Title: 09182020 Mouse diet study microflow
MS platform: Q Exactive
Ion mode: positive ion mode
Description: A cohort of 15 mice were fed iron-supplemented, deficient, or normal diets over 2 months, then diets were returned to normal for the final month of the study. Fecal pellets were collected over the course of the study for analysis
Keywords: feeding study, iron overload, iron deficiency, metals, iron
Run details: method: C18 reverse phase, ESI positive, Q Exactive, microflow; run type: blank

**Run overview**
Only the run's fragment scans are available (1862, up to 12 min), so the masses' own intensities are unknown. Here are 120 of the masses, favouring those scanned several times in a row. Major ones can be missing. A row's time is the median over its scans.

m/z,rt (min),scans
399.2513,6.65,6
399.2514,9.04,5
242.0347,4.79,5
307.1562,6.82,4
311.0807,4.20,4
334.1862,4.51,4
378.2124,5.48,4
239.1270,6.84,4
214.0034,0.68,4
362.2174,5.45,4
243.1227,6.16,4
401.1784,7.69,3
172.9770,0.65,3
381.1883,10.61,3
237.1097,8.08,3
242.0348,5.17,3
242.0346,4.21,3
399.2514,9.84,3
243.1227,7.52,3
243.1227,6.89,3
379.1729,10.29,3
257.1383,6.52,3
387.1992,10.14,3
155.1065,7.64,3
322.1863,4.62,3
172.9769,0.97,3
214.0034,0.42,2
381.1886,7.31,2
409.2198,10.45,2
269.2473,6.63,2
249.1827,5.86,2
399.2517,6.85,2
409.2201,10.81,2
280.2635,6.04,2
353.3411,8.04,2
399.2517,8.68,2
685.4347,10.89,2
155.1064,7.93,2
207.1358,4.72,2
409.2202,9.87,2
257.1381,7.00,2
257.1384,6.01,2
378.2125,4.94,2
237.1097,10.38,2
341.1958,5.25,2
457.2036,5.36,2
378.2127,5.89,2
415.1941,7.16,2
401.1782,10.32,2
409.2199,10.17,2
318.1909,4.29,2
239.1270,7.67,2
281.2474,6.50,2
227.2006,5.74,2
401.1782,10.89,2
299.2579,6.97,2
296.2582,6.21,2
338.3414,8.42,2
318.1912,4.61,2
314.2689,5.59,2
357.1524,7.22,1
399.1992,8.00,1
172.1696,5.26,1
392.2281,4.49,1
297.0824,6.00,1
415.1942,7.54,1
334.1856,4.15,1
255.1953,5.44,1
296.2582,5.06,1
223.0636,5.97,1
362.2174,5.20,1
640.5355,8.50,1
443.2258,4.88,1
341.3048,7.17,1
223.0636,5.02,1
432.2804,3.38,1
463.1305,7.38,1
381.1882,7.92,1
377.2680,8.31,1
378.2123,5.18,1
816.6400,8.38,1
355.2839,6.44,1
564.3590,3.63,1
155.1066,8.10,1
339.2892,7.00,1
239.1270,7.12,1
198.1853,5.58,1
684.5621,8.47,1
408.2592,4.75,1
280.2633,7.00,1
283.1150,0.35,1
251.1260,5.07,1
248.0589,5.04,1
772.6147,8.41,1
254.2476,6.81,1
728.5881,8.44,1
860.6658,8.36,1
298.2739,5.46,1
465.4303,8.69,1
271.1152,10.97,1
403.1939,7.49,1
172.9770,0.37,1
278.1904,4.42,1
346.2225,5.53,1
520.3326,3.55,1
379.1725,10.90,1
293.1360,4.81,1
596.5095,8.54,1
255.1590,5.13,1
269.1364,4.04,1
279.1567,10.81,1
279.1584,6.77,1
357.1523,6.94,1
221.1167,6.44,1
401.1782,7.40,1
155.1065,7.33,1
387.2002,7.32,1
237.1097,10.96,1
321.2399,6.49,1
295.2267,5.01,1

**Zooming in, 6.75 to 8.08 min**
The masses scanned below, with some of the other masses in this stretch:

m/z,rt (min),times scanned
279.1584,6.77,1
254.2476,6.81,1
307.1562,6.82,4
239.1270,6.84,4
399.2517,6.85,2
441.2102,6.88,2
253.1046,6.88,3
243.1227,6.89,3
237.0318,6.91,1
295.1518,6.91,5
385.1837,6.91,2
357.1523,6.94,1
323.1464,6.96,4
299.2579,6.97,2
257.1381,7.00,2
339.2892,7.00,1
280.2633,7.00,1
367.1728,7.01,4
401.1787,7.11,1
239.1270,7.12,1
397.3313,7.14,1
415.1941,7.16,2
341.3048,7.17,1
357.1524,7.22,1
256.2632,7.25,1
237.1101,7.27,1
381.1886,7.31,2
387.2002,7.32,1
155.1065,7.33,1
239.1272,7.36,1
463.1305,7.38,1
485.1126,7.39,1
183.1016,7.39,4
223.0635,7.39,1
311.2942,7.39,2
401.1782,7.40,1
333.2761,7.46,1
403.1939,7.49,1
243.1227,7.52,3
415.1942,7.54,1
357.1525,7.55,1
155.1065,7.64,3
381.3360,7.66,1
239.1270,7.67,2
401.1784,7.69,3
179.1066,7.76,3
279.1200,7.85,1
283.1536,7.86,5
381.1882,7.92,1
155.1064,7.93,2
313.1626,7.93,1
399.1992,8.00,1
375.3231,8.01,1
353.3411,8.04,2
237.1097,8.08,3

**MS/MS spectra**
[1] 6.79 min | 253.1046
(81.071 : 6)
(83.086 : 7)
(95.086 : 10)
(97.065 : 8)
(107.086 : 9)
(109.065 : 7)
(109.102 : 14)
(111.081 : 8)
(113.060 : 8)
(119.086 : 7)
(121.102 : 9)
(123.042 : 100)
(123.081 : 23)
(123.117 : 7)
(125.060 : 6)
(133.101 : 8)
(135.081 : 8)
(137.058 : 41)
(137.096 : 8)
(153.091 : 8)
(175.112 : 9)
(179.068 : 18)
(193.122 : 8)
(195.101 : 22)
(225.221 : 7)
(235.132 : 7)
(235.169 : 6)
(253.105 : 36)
Best ion formula, uncertain: C11H18NaO5+.
Assigned peaks:
81.071 = C6H9+
83.086 = C6H11+
95.086 = C7H11+
97.065 = C6H9O+
107.086 = C8H11+
109.065 = C7H9O+
109.102 = C8H13+
111.081 = C7H11O+
113.060 = C6H9O2+
119.086 = C9H11+
125.060 = C7H9O2+
133.101 = C10H13+
135.081 = C9H11O+
153.091 = C9H13O2+
179.068 = C8H12NaO3+ loss of C3H6O2
195.101 = C9H16NaO3+ loss of C2H2O2
253.105 = precursor

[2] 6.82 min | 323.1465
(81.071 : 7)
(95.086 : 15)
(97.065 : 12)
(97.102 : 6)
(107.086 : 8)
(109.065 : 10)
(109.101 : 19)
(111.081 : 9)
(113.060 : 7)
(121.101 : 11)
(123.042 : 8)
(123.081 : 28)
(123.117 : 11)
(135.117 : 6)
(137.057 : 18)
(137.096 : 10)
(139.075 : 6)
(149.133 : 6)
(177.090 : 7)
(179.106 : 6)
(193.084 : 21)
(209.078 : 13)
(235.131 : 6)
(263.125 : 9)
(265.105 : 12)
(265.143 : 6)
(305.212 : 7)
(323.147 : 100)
C15H24NaO6+; most likely C15H24O6 as [M+Na]+. No structure assigned.
Assigned peaks:
81.071 = C6H9+
95.086 = C7H11+
97.065 = C6H9O+
97.102 = C7H13+
107.086 = C8H11+
109.065 = C7H9O+
109.101 = C8H13+
111.081 = C7H11O+
113.060 = C6H9O2+
135.117 = C10H15+
139.075 = C8H11O2+
149.133 = C11H17+
177.090 = C9H14NaO2+
193.084 = C9H14NaO3+
209.078 = C9H14NaO4+
235.131 = C12H20NaO3+ loss of C3H4O3
263.125 = C13H20NaO4+ loss of C2H4O2
265.105 = C12H18NaO5+ loss of C3H6O
323.147 = precursor

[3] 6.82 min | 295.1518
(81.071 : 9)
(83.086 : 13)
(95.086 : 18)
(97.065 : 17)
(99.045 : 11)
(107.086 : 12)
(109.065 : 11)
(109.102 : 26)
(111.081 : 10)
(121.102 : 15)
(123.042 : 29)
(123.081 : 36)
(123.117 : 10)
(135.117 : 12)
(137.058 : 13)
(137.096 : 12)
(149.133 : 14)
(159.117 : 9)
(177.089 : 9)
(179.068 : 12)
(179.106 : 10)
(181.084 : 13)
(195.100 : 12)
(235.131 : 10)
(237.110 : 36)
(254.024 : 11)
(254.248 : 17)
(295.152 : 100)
C14H24NaO5+; most likely C14H24O5 as [M+Na]+. No structure assigned.
Assigned peaks:
81.071 = C6H9+
83.086 = C6H11+
95.086 = C7H11+
97.065 = C6H9O+
99.045 = C5H7O2+
107.086 = C8H11+
109.065 = C7H9O+
109.102 = C8H13+
111.081 = C7H11O+
135.117 = C10H15+
149.133 = C11H17+
159.117 = C12H15+
177.089 = C9H14NaO2+
179.068 = C8H12NaO3+
179.106 = C9H16NaO2+
181.084 = C8H14NaO3+
195.100 = C9H16NaO3+
235.131 = C12H20NaO3+ loss of C2H4O2
237.110 = C11H18NaO4+ loss of C3H6O
295.152 = precursor

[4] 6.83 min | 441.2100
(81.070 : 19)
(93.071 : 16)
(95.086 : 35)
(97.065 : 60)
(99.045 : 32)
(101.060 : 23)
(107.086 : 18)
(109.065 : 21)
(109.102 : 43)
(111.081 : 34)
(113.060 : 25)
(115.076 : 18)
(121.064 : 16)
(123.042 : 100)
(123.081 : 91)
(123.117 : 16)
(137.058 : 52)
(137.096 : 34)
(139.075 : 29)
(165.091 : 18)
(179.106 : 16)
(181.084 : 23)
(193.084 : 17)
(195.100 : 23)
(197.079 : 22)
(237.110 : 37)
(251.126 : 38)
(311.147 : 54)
By mass alone: 115.076 C6H11O2+, 113.060 C6H9O2+, 111.081 C7H11O+, 109.102 C8H13+, 109.065 C7H9O+, 107.086 C8H11+, 101.060 C5H9O2+, 99.045 C5H7O2+, 97.065 C6H9O+, 95.086 C7H11+, 93.071 C7H9+, 81.070 C6H9+.

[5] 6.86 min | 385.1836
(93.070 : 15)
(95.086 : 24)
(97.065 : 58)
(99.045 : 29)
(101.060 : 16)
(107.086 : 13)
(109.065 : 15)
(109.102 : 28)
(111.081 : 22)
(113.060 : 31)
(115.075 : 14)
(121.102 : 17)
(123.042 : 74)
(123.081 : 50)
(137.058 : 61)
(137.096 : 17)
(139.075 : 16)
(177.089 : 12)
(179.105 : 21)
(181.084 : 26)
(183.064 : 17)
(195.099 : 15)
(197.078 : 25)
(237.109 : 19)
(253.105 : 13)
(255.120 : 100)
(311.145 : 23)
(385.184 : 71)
Best ion formula, uncertain: C17H30NaO8+. This ion alone may not settle the call.
Assigned peaks:
93.070 = C7H9+
95.086 = C7H11+
97.065 = C6H9O+
99.045 = C5H7O2+
101.060 = C5H9O2+
107.086 = C8H11+
109.065 = C7H9O+
109.102 = C8H13+
111.081 = C7H11O+
113.060 = C6H9O2+
115.075 = C6H11O2+
139.075 = C8H11O2+
177.089 = C9H14NaO2+
179.105 = C9H16NaO2+
181.084 = C8H14NaO3+
183.064 = C7H12NaO4+
195.099 = C9H16NaO3+
197.078 = C8H14NaO4+
253.105 = C11H18NaO5+
385.184 = precursor

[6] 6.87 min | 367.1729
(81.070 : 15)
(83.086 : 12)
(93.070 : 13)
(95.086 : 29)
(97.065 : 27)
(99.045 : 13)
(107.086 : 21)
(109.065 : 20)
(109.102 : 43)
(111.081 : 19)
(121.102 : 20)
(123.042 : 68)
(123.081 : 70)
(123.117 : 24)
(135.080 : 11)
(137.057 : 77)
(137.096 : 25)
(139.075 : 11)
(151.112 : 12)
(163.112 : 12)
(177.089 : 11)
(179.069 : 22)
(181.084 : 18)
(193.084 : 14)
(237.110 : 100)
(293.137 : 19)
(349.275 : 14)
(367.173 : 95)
Best ion formula, uncertain: C17H28NaO7+.
Assigned peaks:
81.070 = C6H9+
83.086 = C6H11+
93.070 = C7H9+
95.086 = C7H11+
97.065 = C6H9O+
99.045 = C5H7O2+
107.086 = C8H11+
109.065 = C7H9O+
109.102 = C8H13+
111.081 = C7H11O+
135.080 = C9H11O+
139.075 = C8H11O2+
151.112 = C10H15O+
163.112 = C11H15O+
177.089 = C9H14NaO2+
179.069 = C8H12NaO3+
181.084 = C8H14NaO3+
193.084 = C9H14NaO3+
237.110 = C11H18NaO4+
293.137 = C14H22NaO5+ loss of C3H6O2
367.173 = precursor

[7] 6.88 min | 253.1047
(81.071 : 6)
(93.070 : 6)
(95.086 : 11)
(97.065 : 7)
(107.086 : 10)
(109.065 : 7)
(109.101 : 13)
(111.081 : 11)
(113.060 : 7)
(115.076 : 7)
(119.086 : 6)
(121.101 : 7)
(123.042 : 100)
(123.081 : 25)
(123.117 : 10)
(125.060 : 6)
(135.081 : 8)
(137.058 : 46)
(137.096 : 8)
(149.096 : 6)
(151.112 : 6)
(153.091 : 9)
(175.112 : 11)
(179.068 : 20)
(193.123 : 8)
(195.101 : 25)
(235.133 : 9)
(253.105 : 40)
Best ion formula, uncertain: C11H18NaO5+.
Assigned peaks:
81.071 = C6H9+
93.070 = C7H9+
95.086 = C7H11+
97.065 = C6H9O+
107.086 = C8H11+
109.065 = C7H9O+
109.101 = C8H13+
111.081 = C7H11O+
113.060 = C6H9O2+
115.076 = C6H11O2+
119.086 = C9H11+
125.060 = C7H9O2+
135.081 = C9H11O+
149.096 = C10H13O+
151.112 = C10H15O+
153.091 = C9H13O2+
179.068 = C8H12NaO3+ loss of C3H6O2
195.101 = C9H16NaO3+ loss of C2H2O2
253.105 = precursor

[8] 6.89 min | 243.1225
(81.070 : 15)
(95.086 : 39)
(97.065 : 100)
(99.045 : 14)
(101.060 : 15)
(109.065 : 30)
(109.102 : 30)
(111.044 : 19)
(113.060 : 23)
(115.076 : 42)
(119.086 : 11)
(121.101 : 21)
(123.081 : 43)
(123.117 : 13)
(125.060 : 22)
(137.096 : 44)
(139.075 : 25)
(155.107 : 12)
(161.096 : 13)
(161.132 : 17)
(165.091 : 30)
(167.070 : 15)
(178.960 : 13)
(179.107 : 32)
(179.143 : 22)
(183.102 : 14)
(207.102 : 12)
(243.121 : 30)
Composition C12H19O5+; not identified further.
Assigned peaks:
81.070 = C6H9+
95.086 = C7H11+
97.065 = C6H9O+
99.045 = C5H7O2+
101.060 = C5H9O2+
109.065 = C7H9O+
109.102 = C8H13+
111.044 = C6H7O2+
113.060 = C6H9O2+
115.076 = C6H11O2+
119.086 = C9H11+
125.060 = C7H9O2+
139.075 = C8H11O2+
155.107 = C9H15O2+ loss of C3H4O3
161.096 = C11H13O+
165.091 = C10H13O2+ loss of C2H6O3
167.070 = C9H11O3+ loss of C3H8O2
179.107 = C11H15O2+ loss of CH2O2 + H2O
183.102 = C10H15O3+ loss of C2H4O2
207.102 = C12H15O3+ loss of 2 H2O
243.121 = precursor

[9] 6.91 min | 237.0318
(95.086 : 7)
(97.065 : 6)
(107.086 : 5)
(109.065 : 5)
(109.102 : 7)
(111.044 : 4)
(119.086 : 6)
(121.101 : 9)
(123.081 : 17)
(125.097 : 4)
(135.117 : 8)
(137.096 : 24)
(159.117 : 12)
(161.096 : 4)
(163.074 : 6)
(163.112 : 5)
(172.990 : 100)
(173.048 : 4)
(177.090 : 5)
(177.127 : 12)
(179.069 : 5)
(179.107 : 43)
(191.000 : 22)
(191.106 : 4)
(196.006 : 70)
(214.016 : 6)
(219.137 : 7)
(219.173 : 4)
Probably not a sample metabolite as such: iron adduct ion, FeC9H13N2O2+.

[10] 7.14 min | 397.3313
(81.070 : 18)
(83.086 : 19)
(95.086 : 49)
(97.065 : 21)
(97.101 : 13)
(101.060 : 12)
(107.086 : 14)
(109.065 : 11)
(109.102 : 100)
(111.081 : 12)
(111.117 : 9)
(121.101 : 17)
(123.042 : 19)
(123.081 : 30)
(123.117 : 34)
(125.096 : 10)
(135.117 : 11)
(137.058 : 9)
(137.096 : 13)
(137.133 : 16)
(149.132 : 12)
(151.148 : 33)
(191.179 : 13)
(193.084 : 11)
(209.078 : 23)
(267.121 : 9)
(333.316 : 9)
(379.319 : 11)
C24H45O4+; most likely C24H44O4 as [M+H]+. No structure assigned.
Assigned peaks:
81.070 = C6H9+
83.086 = C6H11+
95.086 = C7H11+
97.065 = C6H9O+
97.101 = C7H13+
101.060 = C5H9O2+
107.086 = C8H11+
109.065 = C7H9O+
109.102 = C8H13+
111.081 = C7H11O+
111.117 = C8H15+
125.096 = C8H13O+
135.117 = C10H15+
137.133 = C10H17+
149.132 = C11H17+
151.148 = C11H19+
191.179 = C14H23+
333.316 = C23H41O+ loss of CH2O2 + H2O

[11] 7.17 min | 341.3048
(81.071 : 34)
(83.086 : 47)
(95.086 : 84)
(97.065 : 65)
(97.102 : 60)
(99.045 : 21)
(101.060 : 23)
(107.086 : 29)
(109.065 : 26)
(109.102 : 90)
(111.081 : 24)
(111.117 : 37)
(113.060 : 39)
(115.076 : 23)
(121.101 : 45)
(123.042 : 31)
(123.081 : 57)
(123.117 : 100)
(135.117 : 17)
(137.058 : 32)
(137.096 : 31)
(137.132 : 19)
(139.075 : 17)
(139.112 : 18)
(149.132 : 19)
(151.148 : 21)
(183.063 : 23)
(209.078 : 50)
C21H41O3+; most likely C21H40O3 as [M+H]+. No structure assigned.
Assigned peaks:
81.071 = C6H9+
83.086 = C6H11+
95.086 = C7H11+
97.065 = C6H9O+
97.102 = C7H13+
99.045 = C5H7O2+
101.060 = C5H9O2+
107.086 = C8H11+
109.065 = C7H9O+
109.102 = C8H13+
111.081 = C7H11O+
111.117 = C8H15+
113.060 = C6H9O2+
115.076 = C6H11O2+
135.117 = C10H15+
137.132 = C10H17+
139.075 = C8H11O2+
139.112 = C9H15O+
149.132 = C11H17+
151.148 = C11H19+

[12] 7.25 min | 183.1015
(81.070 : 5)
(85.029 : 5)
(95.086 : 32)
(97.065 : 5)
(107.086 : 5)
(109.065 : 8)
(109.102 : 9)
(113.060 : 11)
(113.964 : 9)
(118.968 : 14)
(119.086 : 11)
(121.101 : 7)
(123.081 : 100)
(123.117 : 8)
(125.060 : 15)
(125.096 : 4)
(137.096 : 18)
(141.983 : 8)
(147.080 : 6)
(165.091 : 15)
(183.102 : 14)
C10H15O3+; most likely C10H14O3 as [M+H]+. No structure assigned.
Assigned peaks:
81.070 = C6H9+
85.029 = C4H5O2+ loss of C6H10O
95.086 = C7H11+ loss of C3H4O3
97.065 = C6H9O+ loss of C4H6O2
107.086 = C8H11+ loss of C2H4O3
109.065 = C7H9O+ loss of C3H6O2
109.102 = C8H13+ loss of C2H2O3
113.060 = C6H9O2+ loss of C4H6O
119.086 = C9H11+ loss of CH2O2 + H2O
125.060 = C7H9O2+ loss of C3H6O
125.096 = C8H13O+ loss of C2H2O2
147.080 = C10H11O+ loss of 2 H2O
165.091 = C10H13O2+ loss of H2O
183.102 = precursor

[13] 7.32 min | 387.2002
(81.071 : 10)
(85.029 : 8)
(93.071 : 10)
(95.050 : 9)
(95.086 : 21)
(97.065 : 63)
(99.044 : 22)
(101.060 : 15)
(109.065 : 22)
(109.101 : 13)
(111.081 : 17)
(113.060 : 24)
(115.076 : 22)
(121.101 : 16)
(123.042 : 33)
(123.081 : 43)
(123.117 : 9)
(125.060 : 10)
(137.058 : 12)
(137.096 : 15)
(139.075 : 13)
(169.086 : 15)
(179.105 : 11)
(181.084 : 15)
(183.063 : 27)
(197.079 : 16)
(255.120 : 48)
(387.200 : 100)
C17H32NaO8+; most likely C17H32O8 as [M+Na]+. No structure assigned.
Assigned peaks:
81.071 = C6H9+
85.029 = C4H5O2+
93.071 = C7H9+
95.050 = C6H7O+
95.086 = C7H11+
97.065 = C6H9O+
99.044 = C5H7O2+
101.060 = C5H9O2+
109.065 = C7H9O+
109.101 = C8H13+
111.081 = C7H11O+
113.060 = C6H9O2+
115.076 = C6H11O2+
125.060 = C7H9O2+
139.075 = C8H11O2+
169.086 = C9H13O3+
179.105 = C9H16NaO2+
181.084 = C8H14NaO3+
183.063 = C7H12NaO4+
197.079 = C8H14NaO4+
255.120 = C11H20NaO5+
387.200 = precursor

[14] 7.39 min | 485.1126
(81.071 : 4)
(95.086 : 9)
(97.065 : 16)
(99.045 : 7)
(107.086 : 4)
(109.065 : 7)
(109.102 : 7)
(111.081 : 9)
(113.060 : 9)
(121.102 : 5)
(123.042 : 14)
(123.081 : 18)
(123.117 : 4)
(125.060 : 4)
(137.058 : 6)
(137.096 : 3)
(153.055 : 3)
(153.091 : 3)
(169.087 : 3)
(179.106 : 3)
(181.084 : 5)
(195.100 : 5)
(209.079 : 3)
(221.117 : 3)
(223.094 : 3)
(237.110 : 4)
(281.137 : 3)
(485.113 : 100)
Composition C23H21F3N2NaO3S+; not identified further. This ion alone may not settle the call.
Assigned peaks:
81.071 = C6H9+
95.086 = C7H11+
97.065 = C6H9O+
99.045 = C5H7O2+
109.065 = C7H9O+
109.102 = C8H13+
111.081 = C7H11O+
113.060 = C6H9O2+
125.060 = C7H9O2+
153.091 = C9H13O2+
209.079 = C9H12F3O2+
237.110 = C11H16F3O2+
281.137 = C19H21S+
485.113 = precursor

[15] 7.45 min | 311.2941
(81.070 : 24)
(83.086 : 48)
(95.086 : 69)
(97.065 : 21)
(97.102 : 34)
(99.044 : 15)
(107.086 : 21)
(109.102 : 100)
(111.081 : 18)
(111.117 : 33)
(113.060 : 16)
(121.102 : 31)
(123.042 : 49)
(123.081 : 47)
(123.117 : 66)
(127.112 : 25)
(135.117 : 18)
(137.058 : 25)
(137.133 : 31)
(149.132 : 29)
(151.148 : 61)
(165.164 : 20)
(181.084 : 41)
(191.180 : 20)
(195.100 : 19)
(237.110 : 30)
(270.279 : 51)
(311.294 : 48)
C20H39O2+; most likely C20H38O2 as [M+H]+. No structure assigned.
Assigned peaks:
81.070 = C6H9+
83.086 = C6H11+
95.086 = C7H11+
97.065 = C6H9O+
97.102 = C7H13+
99.044 = C5H7O2+
107.086 = C8H11+
109.102 = C8H13+
111.081 = C7H11O+
111.117 = C8H15+
113.060 = C6H9O2+
127.112 = C8H15O+
135.117 = C10H15+
137.133 = C10H17+
149.132 = C11H17+
151.148 = C11H19+
165.164 = C12H21+
311.294 = precursor

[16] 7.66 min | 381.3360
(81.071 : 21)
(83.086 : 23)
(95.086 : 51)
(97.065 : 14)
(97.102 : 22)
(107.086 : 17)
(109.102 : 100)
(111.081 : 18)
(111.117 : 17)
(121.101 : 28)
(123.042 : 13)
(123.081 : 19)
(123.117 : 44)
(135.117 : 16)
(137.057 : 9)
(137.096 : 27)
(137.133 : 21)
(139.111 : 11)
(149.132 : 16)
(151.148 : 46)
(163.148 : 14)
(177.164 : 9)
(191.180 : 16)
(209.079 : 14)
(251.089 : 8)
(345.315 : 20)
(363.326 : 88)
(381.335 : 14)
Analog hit: FA 22:1 | [M+H]+ | delta +42.0106 | +C2H2O. So [M+H]+ of C24H44O3. Treat the relationship as a lead only.
Assigned peaks:
81.071 = C6H9+
83.086 = C6H11+
95.086 = C7H11+
97.065 = C6H9O+
97.102 = C7H13+
107.086 = C8H11+
109.102 = C8H13+
111.081 = C7H11O+
111.117 = C8H15+
135.117 = C10H15+
137.133 = C10H17+
139.111 = C9H15O+
149.132 = C11H17+
151.148 = C11H19+
163.148 = C12H19+
177.164 = C13H21+
191.180 = C14H23+
345.315 = C24H41O+ loss of 2 H2O
363.326 = C24H43O2+ loss of H2O
381.335 = precursor

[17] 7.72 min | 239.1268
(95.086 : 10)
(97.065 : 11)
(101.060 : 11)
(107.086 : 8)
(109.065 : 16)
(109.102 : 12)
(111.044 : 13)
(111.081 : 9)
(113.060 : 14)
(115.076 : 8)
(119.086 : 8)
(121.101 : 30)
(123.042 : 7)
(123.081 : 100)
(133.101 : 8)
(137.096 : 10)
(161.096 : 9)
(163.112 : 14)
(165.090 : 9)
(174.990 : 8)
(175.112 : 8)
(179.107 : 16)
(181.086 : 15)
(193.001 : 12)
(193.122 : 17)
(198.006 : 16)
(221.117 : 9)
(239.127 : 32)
Composition C13H19O4+; not identified further.
Assigned peaks:
95.086 = C7H11+
97.065 = C6H9O+
101.060 = C5H9O2+
107.086 = C8H11+
109.065 = C7H9O+
109.102 = C8H13+
111.044 = C6H7O2+
111.081 = C7H11O+
113.060 = C6H9O2+
115.076 = C6H11O2+
119.086 = C9H11+
133.101 = C10H13+
161.096 = C11H13O+ loss of C2H6O3
163.112 = C11H15O+ loss of C2H4O3
175.112 = C12H15O+ loss of CH2O2 + H2O
179.107 = C11H15O2+ loss of C2H4O2
181.086 = C10H13O3+ loss of C3H6O
193.122 = C12H17O2+ loss of CH2O2
221.117 = C13H17O3+ loss of H2O
239.127 = precursor

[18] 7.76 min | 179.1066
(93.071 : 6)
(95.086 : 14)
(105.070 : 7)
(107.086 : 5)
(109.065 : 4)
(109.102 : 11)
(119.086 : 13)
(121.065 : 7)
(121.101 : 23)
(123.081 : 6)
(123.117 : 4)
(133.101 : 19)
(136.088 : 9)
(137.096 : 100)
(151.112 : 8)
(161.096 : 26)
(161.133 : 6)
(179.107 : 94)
Composition C11H15O2+; not identified further. Class: Organooxygen compounds.
Assigned peaks:
93.071 = C7H9+ loss of C4H6O2
95.086 = C7H11+ loss of C4H4O2
105.070 = C8H9+ loss of C3H6O2
107.086 = C8H11+ loss of C3H4O2
109.065 = C7H9O+ loss of C4H6O
109.102 = C8H13+ loss of C3H2O2
119.086 = C9H11+ loss of C2H4O2
121.065 = C8H9O+ loss of C3H6O
133.101 = C10H13+ loss of CH2O2
151.112 = C10H15O+ loss of CO
161.096 = C11H13O+ loss of H2O
179.107 = precursor

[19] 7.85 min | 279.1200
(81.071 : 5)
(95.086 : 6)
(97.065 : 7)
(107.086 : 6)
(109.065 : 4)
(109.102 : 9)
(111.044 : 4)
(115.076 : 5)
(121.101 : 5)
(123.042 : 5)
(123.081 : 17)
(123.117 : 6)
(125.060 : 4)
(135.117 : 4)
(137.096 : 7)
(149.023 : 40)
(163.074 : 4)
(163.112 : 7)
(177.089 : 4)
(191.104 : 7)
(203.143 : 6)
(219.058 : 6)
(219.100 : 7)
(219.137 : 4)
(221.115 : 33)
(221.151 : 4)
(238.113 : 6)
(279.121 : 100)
Composition C13H20NaO5+; not identified further. This ion alone may not settle the call.
Assigned peaks:
81.071 = C6H9+
95.086 = C7H11+
97.065 = C6H9O+
107.086 = C8H11+
109.065 = C7H9O+
109.102 = C8H13+
111.044 = C6H7O2+
115.076 = C6H11O2+
125.060 = C7H9O2+
135.117 = C10H15+
149.023 = C8H5O3+
163.074 = C8H12NaO2+
163.112 = C11H15O+
177.089 = C9H14NaO2+
191.104 = C10H16NaO2+ loss of C3H4O3
219.100 = C11H16NaO3+ loss of C2H4O2
221.115 = C11H18NaO3+ loss of C2H2O2
279.121 = precursor

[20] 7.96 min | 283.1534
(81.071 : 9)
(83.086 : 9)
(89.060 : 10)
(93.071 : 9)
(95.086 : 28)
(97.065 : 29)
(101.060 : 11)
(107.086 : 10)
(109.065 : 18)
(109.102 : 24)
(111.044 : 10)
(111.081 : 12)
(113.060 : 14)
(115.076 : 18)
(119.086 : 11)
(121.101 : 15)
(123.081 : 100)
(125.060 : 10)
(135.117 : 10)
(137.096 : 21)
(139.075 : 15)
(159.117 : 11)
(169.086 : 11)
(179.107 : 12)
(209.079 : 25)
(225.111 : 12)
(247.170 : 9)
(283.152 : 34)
C15H23O5+; most likely C15H22O5 as [M+H]+. No structure assigned.
Structure candidates for C15H22O5 [M+H]+, most likely first:
artemisinin, CC1CCC2C(C)C(=O)OC3OC4(C)CCC1C32OO4 0.35
CC(C=CC1(O)C2(C)COC1(C)CC(O)C2)=CC(=O)O 0.09
CC1CCC23OOC(C)(O2)C2OC3(C1)C(C)C(=O)C2C 0.05
not listed 0.51
Assigned peaks:
81.071 = C6H9+
83.086 = C6H11+
89.060 = C4H9O2+
93.071 = C7H9+
95.086 = C7H11+
97.065 = C6H9O+
101.060 = C5H9O2+
107.086 = C8H11+
109.065 = C7H9O+
109.102 = C8H13+
111.044 = C6H7O2+
111.081 = C7H11O+
113.060 = C6H9O2+
115.076 = C6H11O2+
119.086 = C9H11+
125.060 = C7H9O2+
135.117 = C10H15+
139.075 = C8H11O2+
159.117 = C12H15+
169.086 = C9H13O3+
179.107 = C11H15O2+
283.152 = precursor

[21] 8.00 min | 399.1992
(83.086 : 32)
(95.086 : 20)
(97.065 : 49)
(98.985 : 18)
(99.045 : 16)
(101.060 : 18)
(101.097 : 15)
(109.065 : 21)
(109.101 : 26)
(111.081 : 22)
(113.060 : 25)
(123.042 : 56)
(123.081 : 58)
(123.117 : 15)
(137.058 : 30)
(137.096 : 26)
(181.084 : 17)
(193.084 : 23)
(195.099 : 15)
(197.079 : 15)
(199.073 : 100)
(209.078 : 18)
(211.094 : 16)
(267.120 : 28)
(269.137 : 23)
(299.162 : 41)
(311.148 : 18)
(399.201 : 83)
Best ion formula, uncertain: C18H32NaO8+. This ion alone may not settle the call.
Assigned peaks:
83.086 = C6H11+
95.086 = C7H11+
97.065 = C6H9O+
99.045 = C5H7O2+
101.060 = C5H9O2+
101.097 = C6H13O+
109.065 = C7H9O+
109.101 = C8H13+
111.081 = C7H11O+
113.060 = C6H9O2+
181.084 = C8H14NaO3+
193.084 = C9H14NaO3+
195.099 = C9H16NaO3+
197.079 = C8H14NaO4+
209.078 = C9H14NaO4+
211.094 = C9H16NaO4+
269.137 = C12H22NaO5+
311.148 = C14H24NaO6+ loss of C4H8O2
399.201 = precursor

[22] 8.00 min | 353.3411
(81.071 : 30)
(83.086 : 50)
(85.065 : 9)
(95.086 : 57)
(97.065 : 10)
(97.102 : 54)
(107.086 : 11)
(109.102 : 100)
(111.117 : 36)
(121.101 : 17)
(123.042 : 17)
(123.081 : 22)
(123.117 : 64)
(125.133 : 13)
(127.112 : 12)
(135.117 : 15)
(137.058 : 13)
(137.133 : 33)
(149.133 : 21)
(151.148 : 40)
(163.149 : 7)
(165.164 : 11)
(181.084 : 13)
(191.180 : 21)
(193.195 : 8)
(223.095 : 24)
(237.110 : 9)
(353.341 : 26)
C23H45O2+; most likely C23H44O2 as [M+H]+. No structure assigned.
Assigned peaks:
81.071 = C6H9+
83.086 = C6H11+
85.065 = C5H9O+
95.086 = C7H11+
97.065 = C6H9O+
97.102 = C7H13+
107.086 = C8H11+
109.102 = C8H13+
111.117 = C8H15+
125.133 = C9H17+
127.112 = C8H15O+
135.117 = C10H15+
137.133 = C10H17+
149.133 = C11H17+
151.148 = C11H19+
163.149 = C12H19+
165.164 = C12H21+
191.180 = C14H23+
193.195 = C14H25+
353.341 = precursor

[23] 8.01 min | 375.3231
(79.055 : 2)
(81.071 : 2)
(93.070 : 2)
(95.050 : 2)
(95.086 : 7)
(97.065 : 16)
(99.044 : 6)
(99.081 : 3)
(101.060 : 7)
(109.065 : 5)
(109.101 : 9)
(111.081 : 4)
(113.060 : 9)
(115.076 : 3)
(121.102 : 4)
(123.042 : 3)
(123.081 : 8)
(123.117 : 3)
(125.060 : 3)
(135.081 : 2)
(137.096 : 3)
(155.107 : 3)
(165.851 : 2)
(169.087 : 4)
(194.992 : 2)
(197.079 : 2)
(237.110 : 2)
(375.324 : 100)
Elutes with scan 22, and together they fit one molecule, C23H44O2, as [M+H]+ there and [M+Na]+ here. That would make the ion C23H44NaO2+.
Assigned peaks:
79.055 = C6H7+
81.071 = C6H9+
93.070 = C7H9+
95.050 = C6H7O+
95.086 = C7H11+
97.065 = C6H9O+
99.044 = C5H7O2+
99.081 = C6H11O+
101.060 = C5H9O2+
109.065 = C7H9O+
109.101 = C8H13+
111.081 = C7H11O+
113.060 = C6H9O2+
115.076 = C6H11O2+
155.107 = C9H15O2+
375.324 = precursor

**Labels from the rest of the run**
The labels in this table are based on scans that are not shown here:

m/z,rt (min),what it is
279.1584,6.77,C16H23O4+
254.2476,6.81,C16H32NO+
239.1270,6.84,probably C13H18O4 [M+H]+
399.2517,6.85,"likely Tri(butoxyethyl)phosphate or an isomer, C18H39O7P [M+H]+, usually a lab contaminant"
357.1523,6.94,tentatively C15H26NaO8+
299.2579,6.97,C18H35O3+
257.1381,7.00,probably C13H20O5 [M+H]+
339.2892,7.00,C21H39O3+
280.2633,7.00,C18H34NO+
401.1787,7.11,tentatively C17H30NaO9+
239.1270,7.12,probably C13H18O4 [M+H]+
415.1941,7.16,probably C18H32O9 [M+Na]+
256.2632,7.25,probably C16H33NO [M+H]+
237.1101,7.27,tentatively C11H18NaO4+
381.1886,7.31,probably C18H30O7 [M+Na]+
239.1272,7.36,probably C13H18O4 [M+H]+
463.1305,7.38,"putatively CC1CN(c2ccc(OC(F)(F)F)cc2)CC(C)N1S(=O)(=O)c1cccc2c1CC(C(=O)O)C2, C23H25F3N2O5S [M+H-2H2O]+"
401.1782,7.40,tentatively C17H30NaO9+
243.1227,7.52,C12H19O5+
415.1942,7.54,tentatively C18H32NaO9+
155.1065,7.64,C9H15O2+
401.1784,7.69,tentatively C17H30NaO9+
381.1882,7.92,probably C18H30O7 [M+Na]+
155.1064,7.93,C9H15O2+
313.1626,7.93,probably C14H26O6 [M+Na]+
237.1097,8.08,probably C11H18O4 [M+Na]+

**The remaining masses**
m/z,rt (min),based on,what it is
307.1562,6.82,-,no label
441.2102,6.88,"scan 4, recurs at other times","no label (perhaps background, or a peak's tail)"
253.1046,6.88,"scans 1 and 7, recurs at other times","tentatively C11H18NaO5+ (perhaps background, or a peak's tail)"
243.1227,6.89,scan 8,C12H19O5+
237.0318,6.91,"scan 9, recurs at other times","probably an iron adduct ion (perhaps background, or a peak's tail)"
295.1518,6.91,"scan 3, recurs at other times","probably C14H24O5 [M+Na]+ (perhaps background, or a peak's tail)"
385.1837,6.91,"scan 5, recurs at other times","tentatively C17H30NaO8+ (perhaps background, or a peak's tail)"
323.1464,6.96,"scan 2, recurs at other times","probably C15H24O6 [M+Na]+ (perhaps background, or a peak's tail)"
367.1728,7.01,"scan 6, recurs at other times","tentatively C17H28NaO7+ (perhaps background, or a peak's tail)"
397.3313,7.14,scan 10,probably C24H44O4 [M+H]+
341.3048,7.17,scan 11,probably C21H40O3 [M+H]+
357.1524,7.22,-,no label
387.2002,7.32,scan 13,probably C17H32O8 [M+Na]+
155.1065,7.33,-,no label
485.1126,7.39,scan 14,probably C23H21F3N2NaO3S+
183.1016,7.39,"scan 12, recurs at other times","probably C10H14O3 [M+H]+ (perhaps background, or a peak's tail)"
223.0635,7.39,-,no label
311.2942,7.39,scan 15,probably C20H38O2 [M+H]+
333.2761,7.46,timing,probably [M+Na]+ of the molecule that gives 311.2942 (C20H38O2)
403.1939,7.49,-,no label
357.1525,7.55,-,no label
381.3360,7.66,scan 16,probably C24H44O3 [M+H]+
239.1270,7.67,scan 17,C13H19O4+
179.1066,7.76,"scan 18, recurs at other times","C11H15O2+ (perhaps background, or a peak's tail)"
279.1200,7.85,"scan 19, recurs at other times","probably C13H20NaO5+ (perhaps background, or a peak's tail)"
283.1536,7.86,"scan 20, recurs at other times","probably C15H22O5 [M+H]+ (perhaps background, or a peak's tail)"
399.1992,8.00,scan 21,tentatively C18H32NaO8+
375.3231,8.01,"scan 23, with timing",probably [M+Na]+ of the molecule that gives 353.3411 (C23H44O2)
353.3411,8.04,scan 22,probably C23H44O2 [M+H]+

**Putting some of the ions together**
- At 7.39 min, 2 masses probably come from one molecule, C20H38O2: 311.2942 [M+H]+ and 333.2761 [M+Na]+.
- At 8.04 min, 2 masses probably come from one molecule, C23H44O2: 353.3411 [M+H]+ and 375.3231 [M+Na]+.